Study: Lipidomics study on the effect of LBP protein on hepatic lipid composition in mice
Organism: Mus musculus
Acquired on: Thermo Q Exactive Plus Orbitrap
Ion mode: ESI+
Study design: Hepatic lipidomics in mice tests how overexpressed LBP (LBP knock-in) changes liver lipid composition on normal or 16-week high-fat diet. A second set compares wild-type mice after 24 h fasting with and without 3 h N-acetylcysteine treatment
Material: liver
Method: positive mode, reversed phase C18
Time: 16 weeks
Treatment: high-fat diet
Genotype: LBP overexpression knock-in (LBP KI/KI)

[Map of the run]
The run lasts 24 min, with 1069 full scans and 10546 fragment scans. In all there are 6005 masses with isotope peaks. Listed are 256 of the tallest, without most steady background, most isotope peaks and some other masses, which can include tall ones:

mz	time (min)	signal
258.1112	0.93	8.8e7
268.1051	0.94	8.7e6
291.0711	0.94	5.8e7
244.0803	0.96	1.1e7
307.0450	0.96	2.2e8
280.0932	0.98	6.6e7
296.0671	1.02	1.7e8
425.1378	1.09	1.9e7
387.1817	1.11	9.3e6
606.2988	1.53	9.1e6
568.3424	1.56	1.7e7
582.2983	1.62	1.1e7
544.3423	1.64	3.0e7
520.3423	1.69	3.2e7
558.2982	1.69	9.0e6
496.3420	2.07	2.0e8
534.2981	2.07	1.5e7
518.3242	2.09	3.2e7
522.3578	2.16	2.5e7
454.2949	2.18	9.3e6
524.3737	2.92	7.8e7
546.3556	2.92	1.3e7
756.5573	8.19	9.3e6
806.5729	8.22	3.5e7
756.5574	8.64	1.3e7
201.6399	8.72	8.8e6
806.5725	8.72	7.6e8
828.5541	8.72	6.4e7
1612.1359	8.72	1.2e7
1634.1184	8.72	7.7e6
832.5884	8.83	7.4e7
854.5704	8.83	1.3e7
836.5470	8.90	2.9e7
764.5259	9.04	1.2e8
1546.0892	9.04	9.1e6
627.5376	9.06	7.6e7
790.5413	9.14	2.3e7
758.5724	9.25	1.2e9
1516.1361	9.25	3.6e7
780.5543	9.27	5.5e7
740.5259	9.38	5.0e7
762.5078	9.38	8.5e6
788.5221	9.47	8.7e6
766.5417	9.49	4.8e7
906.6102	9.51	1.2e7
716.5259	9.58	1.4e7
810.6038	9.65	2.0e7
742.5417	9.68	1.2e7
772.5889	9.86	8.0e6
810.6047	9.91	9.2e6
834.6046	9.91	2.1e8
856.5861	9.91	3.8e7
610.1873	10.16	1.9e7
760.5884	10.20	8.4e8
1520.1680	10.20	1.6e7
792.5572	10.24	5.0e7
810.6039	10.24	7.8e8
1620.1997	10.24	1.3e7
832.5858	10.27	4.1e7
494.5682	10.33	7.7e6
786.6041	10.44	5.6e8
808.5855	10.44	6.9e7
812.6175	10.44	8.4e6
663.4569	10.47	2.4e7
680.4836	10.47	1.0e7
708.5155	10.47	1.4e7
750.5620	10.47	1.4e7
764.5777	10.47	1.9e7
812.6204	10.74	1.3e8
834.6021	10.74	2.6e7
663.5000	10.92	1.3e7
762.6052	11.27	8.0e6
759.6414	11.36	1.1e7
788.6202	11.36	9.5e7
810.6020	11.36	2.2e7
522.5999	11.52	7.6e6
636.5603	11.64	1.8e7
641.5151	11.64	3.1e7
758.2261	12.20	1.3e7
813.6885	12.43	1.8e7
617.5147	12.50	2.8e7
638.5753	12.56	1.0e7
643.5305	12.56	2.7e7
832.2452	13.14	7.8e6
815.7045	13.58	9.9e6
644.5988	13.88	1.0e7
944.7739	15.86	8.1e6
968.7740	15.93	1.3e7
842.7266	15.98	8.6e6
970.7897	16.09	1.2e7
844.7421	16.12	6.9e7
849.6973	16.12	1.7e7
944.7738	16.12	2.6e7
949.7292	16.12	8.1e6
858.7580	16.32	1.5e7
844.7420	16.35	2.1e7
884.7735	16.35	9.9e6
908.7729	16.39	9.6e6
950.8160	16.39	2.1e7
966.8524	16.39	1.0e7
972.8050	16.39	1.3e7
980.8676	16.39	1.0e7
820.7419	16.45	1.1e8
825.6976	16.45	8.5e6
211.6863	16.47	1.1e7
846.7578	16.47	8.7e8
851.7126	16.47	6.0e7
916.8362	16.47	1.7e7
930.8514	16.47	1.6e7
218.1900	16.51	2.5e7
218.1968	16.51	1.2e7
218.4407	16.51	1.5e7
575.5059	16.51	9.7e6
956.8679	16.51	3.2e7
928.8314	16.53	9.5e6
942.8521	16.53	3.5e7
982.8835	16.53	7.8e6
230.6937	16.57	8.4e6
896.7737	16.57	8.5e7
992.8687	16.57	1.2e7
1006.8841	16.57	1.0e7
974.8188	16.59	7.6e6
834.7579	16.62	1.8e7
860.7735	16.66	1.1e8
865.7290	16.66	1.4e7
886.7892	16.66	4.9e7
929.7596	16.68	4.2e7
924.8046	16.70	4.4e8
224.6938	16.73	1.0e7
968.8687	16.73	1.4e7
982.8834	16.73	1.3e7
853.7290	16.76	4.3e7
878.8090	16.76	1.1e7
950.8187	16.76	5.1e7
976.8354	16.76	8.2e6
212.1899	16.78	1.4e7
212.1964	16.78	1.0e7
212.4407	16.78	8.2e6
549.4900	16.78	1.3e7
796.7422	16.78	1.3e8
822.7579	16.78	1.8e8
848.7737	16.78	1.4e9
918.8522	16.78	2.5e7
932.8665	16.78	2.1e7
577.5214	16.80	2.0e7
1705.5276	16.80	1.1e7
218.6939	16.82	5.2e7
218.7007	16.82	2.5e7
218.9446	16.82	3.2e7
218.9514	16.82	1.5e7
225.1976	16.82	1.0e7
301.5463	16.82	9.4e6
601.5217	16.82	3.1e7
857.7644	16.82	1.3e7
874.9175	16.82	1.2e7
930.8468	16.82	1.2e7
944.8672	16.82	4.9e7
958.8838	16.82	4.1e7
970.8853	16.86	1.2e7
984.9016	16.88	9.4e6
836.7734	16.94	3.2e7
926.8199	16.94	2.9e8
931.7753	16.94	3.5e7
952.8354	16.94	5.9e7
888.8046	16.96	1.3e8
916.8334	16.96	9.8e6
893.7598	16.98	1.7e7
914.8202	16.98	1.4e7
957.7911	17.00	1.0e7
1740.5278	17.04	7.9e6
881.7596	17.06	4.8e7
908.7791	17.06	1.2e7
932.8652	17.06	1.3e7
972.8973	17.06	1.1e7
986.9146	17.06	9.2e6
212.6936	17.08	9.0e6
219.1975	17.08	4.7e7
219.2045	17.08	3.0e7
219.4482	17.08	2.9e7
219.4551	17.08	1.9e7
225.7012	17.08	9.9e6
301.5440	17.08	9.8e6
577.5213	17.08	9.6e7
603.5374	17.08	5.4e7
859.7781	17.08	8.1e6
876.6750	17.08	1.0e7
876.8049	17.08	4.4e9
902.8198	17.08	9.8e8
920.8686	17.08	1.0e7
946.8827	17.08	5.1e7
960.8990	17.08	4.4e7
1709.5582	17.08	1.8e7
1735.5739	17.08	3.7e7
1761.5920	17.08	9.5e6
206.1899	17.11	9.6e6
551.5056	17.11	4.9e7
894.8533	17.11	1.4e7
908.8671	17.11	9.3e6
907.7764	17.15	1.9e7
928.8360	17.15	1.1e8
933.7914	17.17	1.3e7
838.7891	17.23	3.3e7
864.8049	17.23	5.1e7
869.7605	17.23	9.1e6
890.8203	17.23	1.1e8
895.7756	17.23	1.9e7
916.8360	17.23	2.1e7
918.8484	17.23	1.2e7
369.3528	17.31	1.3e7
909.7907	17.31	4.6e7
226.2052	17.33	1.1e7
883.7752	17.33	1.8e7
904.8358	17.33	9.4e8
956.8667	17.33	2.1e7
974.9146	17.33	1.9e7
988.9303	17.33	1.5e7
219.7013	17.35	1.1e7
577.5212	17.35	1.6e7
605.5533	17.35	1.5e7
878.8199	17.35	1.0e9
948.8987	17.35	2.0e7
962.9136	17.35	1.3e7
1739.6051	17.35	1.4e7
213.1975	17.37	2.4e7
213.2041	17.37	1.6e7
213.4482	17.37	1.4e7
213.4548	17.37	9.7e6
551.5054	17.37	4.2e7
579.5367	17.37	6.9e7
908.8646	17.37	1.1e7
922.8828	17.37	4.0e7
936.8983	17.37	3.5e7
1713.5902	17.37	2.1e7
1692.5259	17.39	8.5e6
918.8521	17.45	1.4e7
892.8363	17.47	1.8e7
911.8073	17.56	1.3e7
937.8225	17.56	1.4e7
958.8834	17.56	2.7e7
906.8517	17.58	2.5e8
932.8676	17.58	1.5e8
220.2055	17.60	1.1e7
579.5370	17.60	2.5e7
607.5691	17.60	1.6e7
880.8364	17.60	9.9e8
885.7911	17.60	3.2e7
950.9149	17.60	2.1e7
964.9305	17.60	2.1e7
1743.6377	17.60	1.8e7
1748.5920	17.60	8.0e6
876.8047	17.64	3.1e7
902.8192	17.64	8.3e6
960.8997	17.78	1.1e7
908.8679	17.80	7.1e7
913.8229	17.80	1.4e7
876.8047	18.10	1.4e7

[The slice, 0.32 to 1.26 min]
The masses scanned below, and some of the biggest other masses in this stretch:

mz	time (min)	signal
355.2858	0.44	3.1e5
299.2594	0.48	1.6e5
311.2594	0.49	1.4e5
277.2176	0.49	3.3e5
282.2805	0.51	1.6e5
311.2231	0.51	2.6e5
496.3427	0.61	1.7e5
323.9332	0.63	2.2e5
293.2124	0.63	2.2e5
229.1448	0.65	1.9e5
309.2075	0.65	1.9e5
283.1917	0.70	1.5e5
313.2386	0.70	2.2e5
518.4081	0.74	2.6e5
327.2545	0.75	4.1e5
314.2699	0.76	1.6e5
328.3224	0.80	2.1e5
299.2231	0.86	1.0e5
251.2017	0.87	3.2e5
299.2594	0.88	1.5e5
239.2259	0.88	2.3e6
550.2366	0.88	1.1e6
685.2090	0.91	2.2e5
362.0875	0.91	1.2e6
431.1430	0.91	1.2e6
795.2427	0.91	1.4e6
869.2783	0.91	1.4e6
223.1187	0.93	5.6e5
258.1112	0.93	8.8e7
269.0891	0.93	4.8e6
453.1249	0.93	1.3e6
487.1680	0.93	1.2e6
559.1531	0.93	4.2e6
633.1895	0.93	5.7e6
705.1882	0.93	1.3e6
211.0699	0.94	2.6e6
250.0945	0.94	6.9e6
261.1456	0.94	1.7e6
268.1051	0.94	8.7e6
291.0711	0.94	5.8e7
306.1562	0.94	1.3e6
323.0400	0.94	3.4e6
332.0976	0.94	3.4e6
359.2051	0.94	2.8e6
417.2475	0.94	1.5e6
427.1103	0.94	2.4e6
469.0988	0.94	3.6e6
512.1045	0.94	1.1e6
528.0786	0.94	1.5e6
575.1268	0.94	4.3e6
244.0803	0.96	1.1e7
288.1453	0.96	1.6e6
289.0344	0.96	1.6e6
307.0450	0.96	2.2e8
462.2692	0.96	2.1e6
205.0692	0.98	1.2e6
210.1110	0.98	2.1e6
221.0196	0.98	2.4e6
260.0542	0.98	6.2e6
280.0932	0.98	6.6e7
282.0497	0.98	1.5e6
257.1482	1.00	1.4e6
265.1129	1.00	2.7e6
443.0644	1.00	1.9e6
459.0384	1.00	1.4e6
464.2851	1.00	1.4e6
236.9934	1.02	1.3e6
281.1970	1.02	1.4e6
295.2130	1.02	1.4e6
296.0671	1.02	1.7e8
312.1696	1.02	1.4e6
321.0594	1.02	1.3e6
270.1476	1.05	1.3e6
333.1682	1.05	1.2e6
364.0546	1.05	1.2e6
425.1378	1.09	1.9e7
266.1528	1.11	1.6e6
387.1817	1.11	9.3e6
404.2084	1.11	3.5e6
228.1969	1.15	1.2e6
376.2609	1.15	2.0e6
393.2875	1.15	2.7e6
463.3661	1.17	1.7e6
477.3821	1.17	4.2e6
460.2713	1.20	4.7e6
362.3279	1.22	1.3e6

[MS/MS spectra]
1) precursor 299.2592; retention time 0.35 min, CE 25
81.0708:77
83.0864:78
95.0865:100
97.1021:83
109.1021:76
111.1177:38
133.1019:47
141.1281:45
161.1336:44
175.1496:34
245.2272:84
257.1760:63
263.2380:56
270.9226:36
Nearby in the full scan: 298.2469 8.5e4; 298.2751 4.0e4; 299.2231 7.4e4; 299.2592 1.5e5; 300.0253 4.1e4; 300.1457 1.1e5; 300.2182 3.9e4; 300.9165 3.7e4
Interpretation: C18H35O3+; most likely C18H34O3 as [M+H]+. No structure assigned. The spectrum may be mixed.
Possible structures for C18H34O3 [M+H]+ (probability): FA 18:1+1O, CCCCCCCCC1OC1CCCCCCCC(=O)O 0.11; 10-Oxooctadecanoic acid, CCCCCCCCC(=O)CCCCCCCCC(=O)O 0.05; 12-Oxooctadecanoic acid, CCCCCCC(=O)CCCCCCCCCCC(=O)O 0.04; not listed 0.80
Fragment ions: 161.1336 = C12H17+; 141.1281 = C9H17O+; 133.1019 = C10H13+; 111.1177 = C8H15+; 109.1021 = C8H13+; 97.1021 = C7H13+; 95.0865 = C7H11+; 83.0864 = C6H11+; 81.0708 = C6H9+

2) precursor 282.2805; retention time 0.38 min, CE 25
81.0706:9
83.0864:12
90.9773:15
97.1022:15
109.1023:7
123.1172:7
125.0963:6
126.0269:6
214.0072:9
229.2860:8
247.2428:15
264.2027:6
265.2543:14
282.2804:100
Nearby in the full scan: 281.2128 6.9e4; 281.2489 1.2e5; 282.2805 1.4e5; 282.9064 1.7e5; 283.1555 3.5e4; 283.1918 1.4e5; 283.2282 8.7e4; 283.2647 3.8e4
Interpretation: Composition C18H36NO+; not identified further. This scan alone may not settle the call.
Fragment ions: 282.2804 = precursor; 265.2543 = C18H33O+ loss of NH3; 125.0963 = C8H13O+; 123.1172 = C9H15+; 109.1023 = C8H13+; 97.1022 = C7H13+; 83.0864 = C6H11+; 81.0706 = C6H9+

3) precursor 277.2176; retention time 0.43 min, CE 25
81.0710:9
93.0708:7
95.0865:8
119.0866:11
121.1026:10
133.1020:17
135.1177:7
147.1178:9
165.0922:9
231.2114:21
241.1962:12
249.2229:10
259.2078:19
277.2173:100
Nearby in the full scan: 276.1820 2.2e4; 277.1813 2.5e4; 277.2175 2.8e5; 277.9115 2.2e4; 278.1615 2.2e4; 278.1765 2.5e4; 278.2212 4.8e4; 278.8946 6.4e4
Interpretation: Composition C18H29O2+; not identified further.
Fragment ions: 277.2173 = precursor; 259.2078 = C18H27O+ loss of H2O; 249.2229 = C17H29O+ loss of CO; 241.1962 = C18H25+ loss of 2 H2O; 165.0922 = C10H13O2+; 147.1178 = C11H15+; 135.1177 = C10H15+; 133.1020 = C10H13+; 121.1026 = C9H13+; 119.0866 = C9H11+; 95.0865 = C7H11+; 93.0708 = C7H9+; 81.0710 = C6H9+

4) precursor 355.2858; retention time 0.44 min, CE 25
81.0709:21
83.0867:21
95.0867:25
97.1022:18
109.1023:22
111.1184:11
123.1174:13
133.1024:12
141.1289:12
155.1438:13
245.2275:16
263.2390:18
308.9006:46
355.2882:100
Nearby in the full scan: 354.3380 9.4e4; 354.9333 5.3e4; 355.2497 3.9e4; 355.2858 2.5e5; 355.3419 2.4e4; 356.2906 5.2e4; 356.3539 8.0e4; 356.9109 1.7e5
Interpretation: Composition C21H39O4+; not identified further.
Fragment ions: 355.2882 = precursor; 263.2390 = C18H31O+ loss of C3H8O3; 245.2275 = C18H29+; 155.1438 = C10H19O+; 141.1289 = C9H17O+; 133.1024 = C10H13+; 123.1174 = C9H15+; 111.1184 = C8H15+; 109.1023 = C8H13+; 97.1022 = C7H13+; 95.0867 = C7H11+; 83.0867 = C6H11+; 81.0709 = C6H9+

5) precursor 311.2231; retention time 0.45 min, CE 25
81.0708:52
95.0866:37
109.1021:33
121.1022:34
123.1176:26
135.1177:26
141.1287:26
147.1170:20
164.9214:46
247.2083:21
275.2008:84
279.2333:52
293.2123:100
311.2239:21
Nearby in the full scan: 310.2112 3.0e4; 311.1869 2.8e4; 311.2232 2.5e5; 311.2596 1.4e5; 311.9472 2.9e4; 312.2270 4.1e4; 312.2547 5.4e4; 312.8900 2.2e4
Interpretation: Composition C18H31O4+; not identified further.
Fragment ions: 311.2239 = precursor; 247.2083 = C17H27O+ loss of CH2O2 + H2O; 141.1287 = C9H17O+; 135.1177 = C10H15+; 123.1176 = C9H15+; 121.1022 = C9H13+; 109.1021 = C8H13+; 95.0866 = C7H11+; 81.0708 = C6H9+

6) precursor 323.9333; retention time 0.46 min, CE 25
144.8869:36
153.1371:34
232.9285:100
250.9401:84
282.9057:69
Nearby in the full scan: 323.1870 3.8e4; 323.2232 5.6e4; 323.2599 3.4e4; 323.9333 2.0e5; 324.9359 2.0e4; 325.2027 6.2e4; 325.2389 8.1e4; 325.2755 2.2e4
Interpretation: Reads as inorganic or metal-containing ion.

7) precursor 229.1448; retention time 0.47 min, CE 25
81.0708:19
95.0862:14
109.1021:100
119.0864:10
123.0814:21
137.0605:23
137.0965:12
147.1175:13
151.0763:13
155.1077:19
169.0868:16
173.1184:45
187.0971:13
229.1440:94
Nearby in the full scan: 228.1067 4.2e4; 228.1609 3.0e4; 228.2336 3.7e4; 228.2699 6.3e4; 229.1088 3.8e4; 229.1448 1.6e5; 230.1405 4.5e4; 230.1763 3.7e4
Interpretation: C12H21O4+; most likely C12H20O4 as [M+H]+. No structure assigned.
Fragment ions: 229.1440 = precursor; 187.0971 = C9H15O4+ loss of C3H6; 173.1184 = C9H17O3+ loss of C3H4O; 169.0868 = C9H13O3+ loss of C3H8O; 155.1077 = C9H15O2+ loss of C3H6O2; 151.0763 = C9H11O2+; 147.1175 = C11H15+; 137.0965 = C9H13O+ loss of C3H8O3; 123.0814 = C8H11O+; 119.0864 = C9H11+; 109.1021 = C8H13+; 95.0862 = C7H11+; 81.0708 = C6H9+

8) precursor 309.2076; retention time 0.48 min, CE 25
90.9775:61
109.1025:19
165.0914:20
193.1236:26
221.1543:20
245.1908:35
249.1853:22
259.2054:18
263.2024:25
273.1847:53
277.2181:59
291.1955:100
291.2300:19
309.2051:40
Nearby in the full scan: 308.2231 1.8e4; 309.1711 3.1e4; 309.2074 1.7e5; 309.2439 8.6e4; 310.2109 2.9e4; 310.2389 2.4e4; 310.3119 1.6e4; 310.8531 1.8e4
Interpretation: Composition C18H29O4+; not identified further. This ion alone may not settle the call.

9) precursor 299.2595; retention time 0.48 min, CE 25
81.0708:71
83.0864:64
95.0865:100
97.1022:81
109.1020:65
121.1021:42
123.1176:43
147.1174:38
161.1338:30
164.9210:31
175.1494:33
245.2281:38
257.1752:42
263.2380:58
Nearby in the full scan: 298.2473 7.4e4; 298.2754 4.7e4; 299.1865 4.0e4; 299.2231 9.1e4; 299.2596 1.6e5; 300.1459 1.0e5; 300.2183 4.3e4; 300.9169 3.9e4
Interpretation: C18H35O3+; most likely C18H34O3 as [M+H]+. No structure assigned. The spectrum may be mixed.
Possible structures for C18H34O3 [M+H]+ (probability): FA 18:1+1O, CCCCCCCCC1OC1CCCCCCCC(=O)O 0.11; 10-Oxooctadecanoic acid, CCCCCCCCC(=O)CCCCCCCCC(=O)O 0.05; 12-Oxooctadecanoic acid, CCCCCCC(=O)CCCCCCCCCCC(=O)O 0.04; not listed 0.80
Fragment ions: 245.2281 = C18H29+ loss of 3 H2O; 161.1338 = C12H17+; 147.1174 = C11H15+; 123.1176 = C9H15+; 121.1021 = C9H13+; 109.1020 = C8H13+; 97.1022 = C7H13+; 95.0865 = C7H11+; 83.0864 = C6H11+; 81.0708 = C6H9+

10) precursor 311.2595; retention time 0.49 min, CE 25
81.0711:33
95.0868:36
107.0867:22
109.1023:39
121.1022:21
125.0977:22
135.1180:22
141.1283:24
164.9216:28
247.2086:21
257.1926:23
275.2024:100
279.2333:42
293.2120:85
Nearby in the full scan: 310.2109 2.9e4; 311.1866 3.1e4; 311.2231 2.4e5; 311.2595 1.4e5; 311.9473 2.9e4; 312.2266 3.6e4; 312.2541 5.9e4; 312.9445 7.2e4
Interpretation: Ion formula probably C19H35O3+. The call may need more than this one scan. The spectrum may be mixed.
Fragment ions: 279.2333 = C18H31O2+ loss of CH4O; 247.2086 = C17H27O+; 141.1283 = C9H17O+; 135.1180 = C10H15+; 125.0977 = C8H13O+; 121.1022 = C9H13+; 109.1023 = C8H13+; 107.0867 = C8H11+; 95.0868 = C7H11+; 81.0711 = C6H9+

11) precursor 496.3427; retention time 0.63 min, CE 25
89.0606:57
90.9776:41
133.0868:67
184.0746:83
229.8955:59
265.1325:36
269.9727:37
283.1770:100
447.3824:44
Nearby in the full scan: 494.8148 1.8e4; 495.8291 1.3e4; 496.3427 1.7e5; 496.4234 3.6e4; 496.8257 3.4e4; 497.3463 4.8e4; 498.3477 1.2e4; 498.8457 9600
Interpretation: Composition C24H51NO7P+; not identified further. This scan alone may not settle the call.

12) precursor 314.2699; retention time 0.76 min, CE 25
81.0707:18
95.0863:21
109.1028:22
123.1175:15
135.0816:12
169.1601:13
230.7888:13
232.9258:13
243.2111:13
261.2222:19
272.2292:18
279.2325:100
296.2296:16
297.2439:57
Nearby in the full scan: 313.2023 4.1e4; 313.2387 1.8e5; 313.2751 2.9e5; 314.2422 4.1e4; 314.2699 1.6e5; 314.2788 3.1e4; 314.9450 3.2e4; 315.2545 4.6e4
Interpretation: Composition C18H36NO3+; not identified further. This ion alone may not settle the call.

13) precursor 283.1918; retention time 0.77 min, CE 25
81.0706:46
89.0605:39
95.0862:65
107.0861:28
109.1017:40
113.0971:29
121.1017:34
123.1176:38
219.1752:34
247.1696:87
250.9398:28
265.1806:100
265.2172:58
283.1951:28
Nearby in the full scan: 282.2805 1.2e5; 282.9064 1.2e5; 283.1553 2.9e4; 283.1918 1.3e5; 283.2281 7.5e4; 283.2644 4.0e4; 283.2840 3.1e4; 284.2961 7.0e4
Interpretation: C16H27O4+; most likely C16H26O4 as [M+H]+. No structure assigned. The spectrum may be mixed.
Fragment ions: 283.1951 = precursor; 123.1176 = C9H15+; 121.1017 = C9H13+; 113.0971 = C7H13O+; 109.1017 = C8H13+; 107.0861 = C8H11+; 95.0862 = C7H11+; 81.0706 = C6H9+

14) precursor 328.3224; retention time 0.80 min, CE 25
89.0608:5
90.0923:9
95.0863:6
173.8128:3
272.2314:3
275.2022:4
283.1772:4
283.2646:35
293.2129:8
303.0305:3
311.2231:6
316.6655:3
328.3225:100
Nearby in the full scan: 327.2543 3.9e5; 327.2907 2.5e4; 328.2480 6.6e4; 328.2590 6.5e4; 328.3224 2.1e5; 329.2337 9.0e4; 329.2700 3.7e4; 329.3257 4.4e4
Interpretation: Composition C20H42NO2+; not identified further.
Possible structures for C20H41NO2 [M+H]+ (probability): 2-(dimethylamino)ethyl hexadecanoate, CCCCCCCCCCCCCCCC(=O)OCCN(C)C 0.25; 1-(dimethylamino)ethyl hexadecanoate, CCCCCCCCCCCCCCCC(=O)OC(C)N(C)C 0.07; N-ethyl-N-(2-hydroxyethyl)hexadecanamide, CCCCCCCCCCCCCCCC(=O)N(CC)CCO 0.06; not listed 0.62
Fragment ions: 328.3225 = precursor; 283.2646 = C18H35O2+ loss of C2H7N; 95.0863 = C7H11+; 90.0923 = C4H12NO+

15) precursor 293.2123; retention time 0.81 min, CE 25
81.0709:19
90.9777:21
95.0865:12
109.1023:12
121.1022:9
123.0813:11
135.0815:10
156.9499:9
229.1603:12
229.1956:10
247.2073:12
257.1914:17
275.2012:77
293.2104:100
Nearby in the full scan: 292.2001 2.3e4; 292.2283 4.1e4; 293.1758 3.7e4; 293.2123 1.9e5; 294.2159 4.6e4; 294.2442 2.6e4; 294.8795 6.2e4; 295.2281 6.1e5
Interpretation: Losses from the precursor: 2 H2O to 257.1914, CH2O2 to 247.2073. Small ions: 135.0815 C9H11O+, 123.0813 C8H11O+, 121.1022 C9H13+, 109.1023 C8H13+, 95.0865 C7H11+, 81.0709 C6H9+. Formula: undetermined. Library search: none.

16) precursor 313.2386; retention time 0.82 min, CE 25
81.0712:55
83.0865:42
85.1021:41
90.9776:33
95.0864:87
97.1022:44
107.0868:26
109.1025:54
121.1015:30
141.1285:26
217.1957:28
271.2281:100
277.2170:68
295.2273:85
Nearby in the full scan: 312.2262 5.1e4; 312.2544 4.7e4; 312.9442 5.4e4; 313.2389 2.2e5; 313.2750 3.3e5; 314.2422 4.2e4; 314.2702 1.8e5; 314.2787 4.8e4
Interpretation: Composition C18H33O4+; not identified further.
Fragment ions: 271.2281 = C16H31O3+ loss of C2H2O; 141.1285 = C9H17O+; 121.1015 = C9H13+; 109.1025 = C8H13+; 107.0868 = C8H11+; 97.1022 = C7H13+; 95.0864 = C7H11+; 85.1021 = C6H13+; 83.0865 = C6H11+; 81.0712 = C6H9+

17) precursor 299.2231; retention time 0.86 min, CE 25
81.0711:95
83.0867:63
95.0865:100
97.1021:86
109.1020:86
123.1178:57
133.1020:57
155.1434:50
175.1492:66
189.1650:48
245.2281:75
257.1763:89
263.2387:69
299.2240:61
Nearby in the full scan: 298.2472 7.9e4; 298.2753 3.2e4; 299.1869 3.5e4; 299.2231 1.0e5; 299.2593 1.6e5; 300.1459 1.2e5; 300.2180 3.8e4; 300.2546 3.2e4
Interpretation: Ion formula probably C17H31O4+. The spectrum may be mixed.
Fragment ions: 299.2240 = precursor; 257.1763 = C14H25O4+ loss of C3H6; 189.1650 = C14H21+; 155.1434 = C10H19O+; 133.1020 = C10H13+; 123.1178 = C9H15+; 109.1020 = C8H13+; 97.1021 = C7H13+; 95.0865 = C7H11+; 83.0867 = C6H11+; 81.0711 = C6H9+

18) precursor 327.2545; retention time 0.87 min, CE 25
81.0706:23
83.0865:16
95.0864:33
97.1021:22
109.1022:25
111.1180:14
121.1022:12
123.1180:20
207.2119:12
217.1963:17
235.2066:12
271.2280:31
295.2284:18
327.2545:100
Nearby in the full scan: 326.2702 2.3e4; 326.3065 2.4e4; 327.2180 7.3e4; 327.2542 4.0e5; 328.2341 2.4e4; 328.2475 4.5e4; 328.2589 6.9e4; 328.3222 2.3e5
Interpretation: Composition C19H35O4+; not identified further.
Fragment ions: 327.2545 = precursor; 295.2284 = C18H31O3+ loss of CH4O; 271.2280 = C16H31O3+ loss of C3H4O; 217.1963 = C16H25+; 207.2119 = C15H27+; 123.1180 = C9H15+; 121.1022 = C9H13+; 111.1180 = C8H15+; 109.1022 = C8H13+; 97.1021 = C7H13+; 95.0864 = C7H11+; 83.0865 = C6H11+; 81.0706 = C6H9+

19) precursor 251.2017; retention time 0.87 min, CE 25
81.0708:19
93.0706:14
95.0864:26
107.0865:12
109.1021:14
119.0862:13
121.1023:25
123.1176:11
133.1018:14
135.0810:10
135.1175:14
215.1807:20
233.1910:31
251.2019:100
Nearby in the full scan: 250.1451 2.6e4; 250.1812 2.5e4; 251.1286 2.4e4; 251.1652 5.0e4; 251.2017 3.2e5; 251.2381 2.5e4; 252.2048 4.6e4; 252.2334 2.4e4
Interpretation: Composition C16H27O2+; not identified further.
Fragment ions: 251.2019 = precursor; 233.1910 = C16H25O+ loss of H2O; 215.1807 = C16H23+ loss of 2 H2O; 135.1175 = C10H15+; 135.0810 = C9H11O+; 133.1018 = C10H13+; 123.1176 = C9H15+; 121.1023 = C9H13+; 119.0862 = C9H11+; 109.1021 = C8H13+; 107.0865 = C8H11+; 95.0864 = C7H11+; 93.0706 = C7H9+; 81.0708 = C6H9+

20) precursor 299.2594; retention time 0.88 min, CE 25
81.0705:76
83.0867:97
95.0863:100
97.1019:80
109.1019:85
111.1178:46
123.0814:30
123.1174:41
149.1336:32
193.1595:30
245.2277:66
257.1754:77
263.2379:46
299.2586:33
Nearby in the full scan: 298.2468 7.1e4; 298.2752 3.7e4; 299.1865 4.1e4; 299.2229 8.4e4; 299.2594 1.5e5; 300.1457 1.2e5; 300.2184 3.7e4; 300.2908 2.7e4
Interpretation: Composition C18H35O3+; not identified further.
Fragment ions: 299.2586 = precursor; 245.2277 = C18H29+ loss of 3 H2O; 149.1336 = C11H17+; 123.1174 = C9H15+; 123.0814 = C8H11O+; 111.1178 = C8H15+; 109.1019 = C8H13+; 97.1019 = C7H13+; 95.0863 = C7H11+; 83.0867 = C6H11+; 81.0705 = C6H9+

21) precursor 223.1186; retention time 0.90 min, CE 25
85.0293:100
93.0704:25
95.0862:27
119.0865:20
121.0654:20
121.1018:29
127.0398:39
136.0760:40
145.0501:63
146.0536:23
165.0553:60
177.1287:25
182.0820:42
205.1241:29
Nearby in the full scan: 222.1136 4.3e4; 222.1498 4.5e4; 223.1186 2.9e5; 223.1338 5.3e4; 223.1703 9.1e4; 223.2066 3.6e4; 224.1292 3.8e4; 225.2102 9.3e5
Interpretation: Ion formula probably C9H19O6+.

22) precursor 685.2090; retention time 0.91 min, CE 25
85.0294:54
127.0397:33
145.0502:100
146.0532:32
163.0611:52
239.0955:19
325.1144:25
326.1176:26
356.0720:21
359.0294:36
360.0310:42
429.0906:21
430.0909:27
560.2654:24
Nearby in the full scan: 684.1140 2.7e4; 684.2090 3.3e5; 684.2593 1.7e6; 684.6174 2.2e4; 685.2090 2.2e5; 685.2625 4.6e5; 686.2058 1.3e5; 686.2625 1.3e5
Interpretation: Small ions: 85.0294 C4H5O2+. Formula: undetermined. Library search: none. The spectrum may be mixed.

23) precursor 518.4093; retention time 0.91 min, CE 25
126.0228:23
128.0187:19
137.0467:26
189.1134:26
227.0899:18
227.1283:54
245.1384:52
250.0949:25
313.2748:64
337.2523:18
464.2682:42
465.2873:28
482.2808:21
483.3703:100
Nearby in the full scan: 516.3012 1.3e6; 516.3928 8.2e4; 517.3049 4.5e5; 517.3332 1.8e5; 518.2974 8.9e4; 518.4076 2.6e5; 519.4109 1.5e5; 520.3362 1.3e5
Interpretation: Composition C28H56NO7+; not identified further. This scan alone may not settle the call.

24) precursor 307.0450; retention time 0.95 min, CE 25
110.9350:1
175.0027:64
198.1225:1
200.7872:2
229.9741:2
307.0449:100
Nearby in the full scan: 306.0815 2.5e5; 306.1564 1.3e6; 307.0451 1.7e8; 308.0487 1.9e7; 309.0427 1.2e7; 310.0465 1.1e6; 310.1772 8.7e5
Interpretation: [M+K]+ of C10H12N4O5, probably Inosine, O=c1nc[nH]c2c1ncn2C1OC(CO)C(O)C1O. This ion alone may not settle the call.
Fragment ions: 307.0449 = precursor; 175.0027 = C5H4KN4O+

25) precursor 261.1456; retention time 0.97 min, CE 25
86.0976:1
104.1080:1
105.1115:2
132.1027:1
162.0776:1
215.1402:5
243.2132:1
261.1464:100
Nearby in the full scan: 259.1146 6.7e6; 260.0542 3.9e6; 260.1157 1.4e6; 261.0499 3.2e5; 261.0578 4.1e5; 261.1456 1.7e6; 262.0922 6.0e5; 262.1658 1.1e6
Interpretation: Losses from the precursor: CH2O2 to 215.1402, C5H7NO3 to 132.1027. Small ions: 162.0776 C6H12NO4+, 104.1080 C5H14NO+, 86.0976 C5H12N+. Commonly read as 104.1080 (choline), 86.0976 (leucine or isoleucine immonium), though other structures fit. Formula: undetermined. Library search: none.

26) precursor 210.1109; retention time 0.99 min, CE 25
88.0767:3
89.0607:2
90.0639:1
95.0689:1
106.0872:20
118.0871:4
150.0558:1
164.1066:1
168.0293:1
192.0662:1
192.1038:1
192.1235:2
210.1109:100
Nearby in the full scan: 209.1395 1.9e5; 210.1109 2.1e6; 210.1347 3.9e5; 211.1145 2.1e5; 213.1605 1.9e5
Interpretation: Small ions: 118.0871 C5H12NO2+, 106.0872 C4H12NO2+, 89.0607 C4H9O2+, 88.0767 C4H10NO+. Ranked ion formulas (unconfirmed): C9H17NNaO3+ 0.20. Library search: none.

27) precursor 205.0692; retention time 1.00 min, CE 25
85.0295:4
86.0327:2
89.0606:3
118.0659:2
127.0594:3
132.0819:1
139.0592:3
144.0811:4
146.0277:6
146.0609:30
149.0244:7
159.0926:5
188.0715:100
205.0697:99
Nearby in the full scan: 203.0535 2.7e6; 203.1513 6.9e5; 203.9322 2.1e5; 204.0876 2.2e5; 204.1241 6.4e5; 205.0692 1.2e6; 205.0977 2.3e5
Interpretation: Ion formula probably C6H14NaO6+. Much of the strong signal is not assigned to this ion.

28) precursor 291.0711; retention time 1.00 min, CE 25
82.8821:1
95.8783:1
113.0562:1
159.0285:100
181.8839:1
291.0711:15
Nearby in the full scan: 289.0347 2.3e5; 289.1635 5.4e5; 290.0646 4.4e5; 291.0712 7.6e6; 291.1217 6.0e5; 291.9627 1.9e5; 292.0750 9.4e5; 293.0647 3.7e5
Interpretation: Comes out with scan 24, and together they fit one molecule, C10H12N4O5, as [M+K]+ there and [M+Na]+ here. [M+Na]+ of C10H12N4O5, probably Inosine, O=c1nc[nH]c2c1ncn2C1OC(CO)C(O)C1O. This ion alone may not settle the call.
Fragment ions: 291.0711 = precursor; 159.0285 = C5H4N4NaO+

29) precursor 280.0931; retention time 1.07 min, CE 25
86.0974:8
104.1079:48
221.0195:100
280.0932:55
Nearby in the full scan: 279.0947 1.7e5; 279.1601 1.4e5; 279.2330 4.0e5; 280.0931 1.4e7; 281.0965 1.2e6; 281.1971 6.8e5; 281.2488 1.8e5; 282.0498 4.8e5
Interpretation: Glycero-3-phosphocholine, C[N+](C)(C)CCOP(=O)([O-])OCC(O)CO; C8H20NO6P, [M+Na]+. No standard was run. Class: Glycerophospholipids.
Possible structures for C8H20NO6P [M+Na]+ (probability): Glycero-3-phosphocholine, C[N+](C)(C)CCOP(=O)([O-])OCC(O)CO 0.98; not listed 0.02
Fragment ions: 280.0932 = precursor; 221.0195 = C5H11NaO6P+ (*CCOP(=O)([O-])OCC(O)CO); 104.1079 = C5H14NO+ choline; 86.0974 = C5H12N+

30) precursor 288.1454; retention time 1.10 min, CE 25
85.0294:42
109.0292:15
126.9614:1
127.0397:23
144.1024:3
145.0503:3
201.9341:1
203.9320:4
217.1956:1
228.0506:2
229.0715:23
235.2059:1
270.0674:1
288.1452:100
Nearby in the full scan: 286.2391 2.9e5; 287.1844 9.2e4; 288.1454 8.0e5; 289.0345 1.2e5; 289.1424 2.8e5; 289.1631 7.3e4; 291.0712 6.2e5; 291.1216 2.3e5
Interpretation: Composition C13H22NO6+; not identified further.
Fragment ions: 288.1452 = precursor; 145.0503 = C6H9O4+; 144.1024 = C7H14NO2+; 127.0397 = C6H7O3+; 109.0292 = C6H5O2+; 85.0294 = C4H5O2+

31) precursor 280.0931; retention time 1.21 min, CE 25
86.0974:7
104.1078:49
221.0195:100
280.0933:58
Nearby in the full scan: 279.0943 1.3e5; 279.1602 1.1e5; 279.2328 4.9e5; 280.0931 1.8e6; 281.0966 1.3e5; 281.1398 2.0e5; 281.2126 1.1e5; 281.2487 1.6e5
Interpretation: Glycero-3-phosphocholine, C[N+](C)(C)CCOP(=O)([O-])OCC(O)CO; C8H20NO6P, [M+Na]+. No standard was run.
Possible structures for C8H20NO6P [M+Na]+ (probability): Glycero-3-phosphocholine, C[N+](C)(C)CCOP(=O)([O-])OCC(O)CO 0.98; not listed 0.02
Fragment ions: 280.0933 = precursor; 221.0195 = C5H11NaO6P+ (*CCOP(=O)([O-])OCC(O)CO); 104.1078 = C5H14NO+ choline; 86.0974 = C5H12N+

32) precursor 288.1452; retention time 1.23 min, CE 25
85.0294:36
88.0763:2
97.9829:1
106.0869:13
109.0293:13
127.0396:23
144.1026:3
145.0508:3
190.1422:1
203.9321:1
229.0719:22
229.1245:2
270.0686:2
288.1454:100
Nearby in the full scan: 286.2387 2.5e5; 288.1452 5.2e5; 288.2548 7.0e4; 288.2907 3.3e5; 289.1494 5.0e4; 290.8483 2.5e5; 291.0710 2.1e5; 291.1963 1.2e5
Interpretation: Composition C13H22NO6+; not identified further.
Fragment ions: 288.1454 = precursor; 229.0719 = C10H13O6+ loss of C3H9N; 145.0508 = C6H9O4+; 144.1026 = C7H14NO2+; 127.0396 = C6H7O3+; 109.0293 = C6H5O2+; 106.0869 = C4H12NO2+; 88.0763 = C4H10NO+; 85.0294 = C4H5O2+

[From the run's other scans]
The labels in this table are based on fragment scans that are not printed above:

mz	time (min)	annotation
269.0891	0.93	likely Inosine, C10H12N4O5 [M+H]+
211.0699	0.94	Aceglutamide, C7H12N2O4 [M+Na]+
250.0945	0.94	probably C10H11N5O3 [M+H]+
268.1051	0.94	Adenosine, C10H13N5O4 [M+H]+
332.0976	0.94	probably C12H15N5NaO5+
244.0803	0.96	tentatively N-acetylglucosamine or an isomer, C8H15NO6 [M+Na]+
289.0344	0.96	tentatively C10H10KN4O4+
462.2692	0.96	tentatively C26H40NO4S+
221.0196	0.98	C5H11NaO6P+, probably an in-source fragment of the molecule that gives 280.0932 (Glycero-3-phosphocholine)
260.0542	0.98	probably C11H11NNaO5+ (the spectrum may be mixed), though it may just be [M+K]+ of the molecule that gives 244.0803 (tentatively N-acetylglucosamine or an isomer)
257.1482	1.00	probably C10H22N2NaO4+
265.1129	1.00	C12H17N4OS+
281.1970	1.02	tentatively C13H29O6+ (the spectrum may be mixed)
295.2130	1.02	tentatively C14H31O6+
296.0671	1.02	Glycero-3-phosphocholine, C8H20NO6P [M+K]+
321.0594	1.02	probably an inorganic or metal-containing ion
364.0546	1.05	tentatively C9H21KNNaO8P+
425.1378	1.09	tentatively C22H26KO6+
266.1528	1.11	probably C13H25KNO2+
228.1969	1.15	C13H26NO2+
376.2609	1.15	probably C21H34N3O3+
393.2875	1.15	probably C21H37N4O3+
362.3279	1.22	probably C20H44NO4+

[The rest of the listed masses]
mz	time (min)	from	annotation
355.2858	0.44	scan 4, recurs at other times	C21H39O4+ (perhaps background, or a peak's tail)
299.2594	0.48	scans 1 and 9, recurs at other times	probably C18H34O3 [M+H]+ (the spectrum may be mixed) (perhaps background, or a peak's tail)
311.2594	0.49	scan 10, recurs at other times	tentatively C19H35O3+ (the spectrum may be mixed) (perhaps background, or a peak's tail)
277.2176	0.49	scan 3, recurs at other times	C18H29O2+ (perhaps background, or a peak's tail)
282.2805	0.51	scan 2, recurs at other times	probably C18H36NO+ (perhaps background, or a peak's tail)
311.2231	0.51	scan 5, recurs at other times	C18H31O4+ (perhaps background, or a peak's tail)
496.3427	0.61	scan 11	probably C24H51NO7P+
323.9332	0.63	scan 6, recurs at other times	probably an inorganic or metal-containing ion (perhaps background, or a peak's tail)
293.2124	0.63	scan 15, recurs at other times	no label (perhaps background, or a peak's tail)
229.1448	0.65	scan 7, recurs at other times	probably C12H20O4 [M+H]+ (perhaps background, or a peak's tail)
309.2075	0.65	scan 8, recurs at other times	probably C18H29O4+ (perhaps background, or a peak's tail)
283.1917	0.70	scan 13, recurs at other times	probably C16H26O4 [M+H]+ (the spectrum may be mixed) (perhaps background, or a peak's tail)
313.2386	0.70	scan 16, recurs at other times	C18H33O4+ (perhaps background, or a peak's tail)
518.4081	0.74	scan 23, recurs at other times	probably C28H56NO7+ (perhaps background, or a peak's tail)
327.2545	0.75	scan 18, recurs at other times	C19H35O4+ (perhaps background, or a peak's tail)
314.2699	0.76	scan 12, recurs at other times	probably C18H36NO3+ (perhaps background, or a peak's tail)
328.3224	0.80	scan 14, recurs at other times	C20H42NO2+ (perhaps background, or a peak's tail)
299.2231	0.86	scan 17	tentatively C17H31O4+ (the spectrum may be mixed)
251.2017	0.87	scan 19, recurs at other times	C16H27O2+ (perhaps background, or a peak's tail)
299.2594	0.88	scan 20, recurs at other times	C18H35O3+ (perhaps background, or a peak's tail)
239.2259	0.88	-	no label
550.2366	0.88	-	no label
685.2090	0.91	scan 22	no label
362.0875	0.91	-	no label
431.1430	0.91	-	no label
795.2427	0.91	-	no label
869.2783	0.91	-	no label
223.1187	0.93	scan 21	tentatively C9H19O6+
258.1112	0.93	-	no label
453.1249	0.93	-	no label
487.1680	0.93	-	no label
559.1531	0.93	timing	probably [2M+Na]+ of the molecule that gives 269.0891 (likely Inosine)
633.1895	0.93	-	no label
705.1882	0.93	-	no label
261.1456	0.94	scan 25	no label
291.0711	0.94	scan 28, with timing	probably [M+Na]+ of the molecule that gives 307.0450 (likely Inosine)
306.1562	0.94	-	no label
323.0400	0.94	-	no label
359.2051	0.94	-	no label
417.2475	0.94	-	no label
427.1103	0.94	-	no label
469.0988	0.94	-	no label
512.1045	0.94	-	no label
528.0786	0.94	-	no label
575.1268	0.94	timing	probably [2M+K]+ of the molecule that gives 307.0450 (likely Inosine)
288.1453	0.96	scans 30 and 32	C13H22NO6+
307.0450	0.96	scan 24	likely Inosine, C10H12N4O5 [M+K]+
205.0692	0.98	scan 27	tentatively C6H14NaO6+ (the spectrum may be mixed)
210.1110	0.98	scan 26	no label
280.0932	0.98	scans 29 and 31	Glycero-3-phosphocholine, C8H20NO6P [M+Na]+
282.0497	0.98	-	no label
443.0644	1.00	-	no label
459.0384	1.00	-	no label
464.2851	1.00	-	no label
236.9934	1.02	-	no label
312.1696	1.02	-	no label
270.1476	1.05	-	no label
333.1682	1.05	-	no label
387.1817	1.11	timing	probably [M+H]+ of the molecule that gives 425.1378 (tentatively C22H26O6)
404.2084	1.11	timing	probably [M+NH4]+ of the molecule that gives 425.1378 (tentatively C22H26O6)
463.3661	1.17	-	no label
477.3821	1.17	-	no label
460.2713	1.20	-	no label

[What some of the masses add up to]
- At 0.93 min, 2 masses probably come from one molecule, likely Inosine (C10H12N4O5): 269.0891 [M+H]+ and 559.1531 [2M+Na]+.
- At 0.96 min, 3 masses probably come from one molecule, likely Inosine (C10H12N4O5): 307.0450 [M+K]+, 291.0711 [M+Na]+ and 575.1268 [2M+K]+.
- At 0.98 min, 2 masses probably come from one molecule, Glycero-3-phosphocholine (C8H20NO6P): 280.0932 [M+Na]+ and 221.0196 fragment.
- At 1.09 min, 3 masses probably come from one molecule, C22H26O6: 425.1378 [M+K]+, 387.1817 [M+H]+ and 404.2084 [M+NH4]+.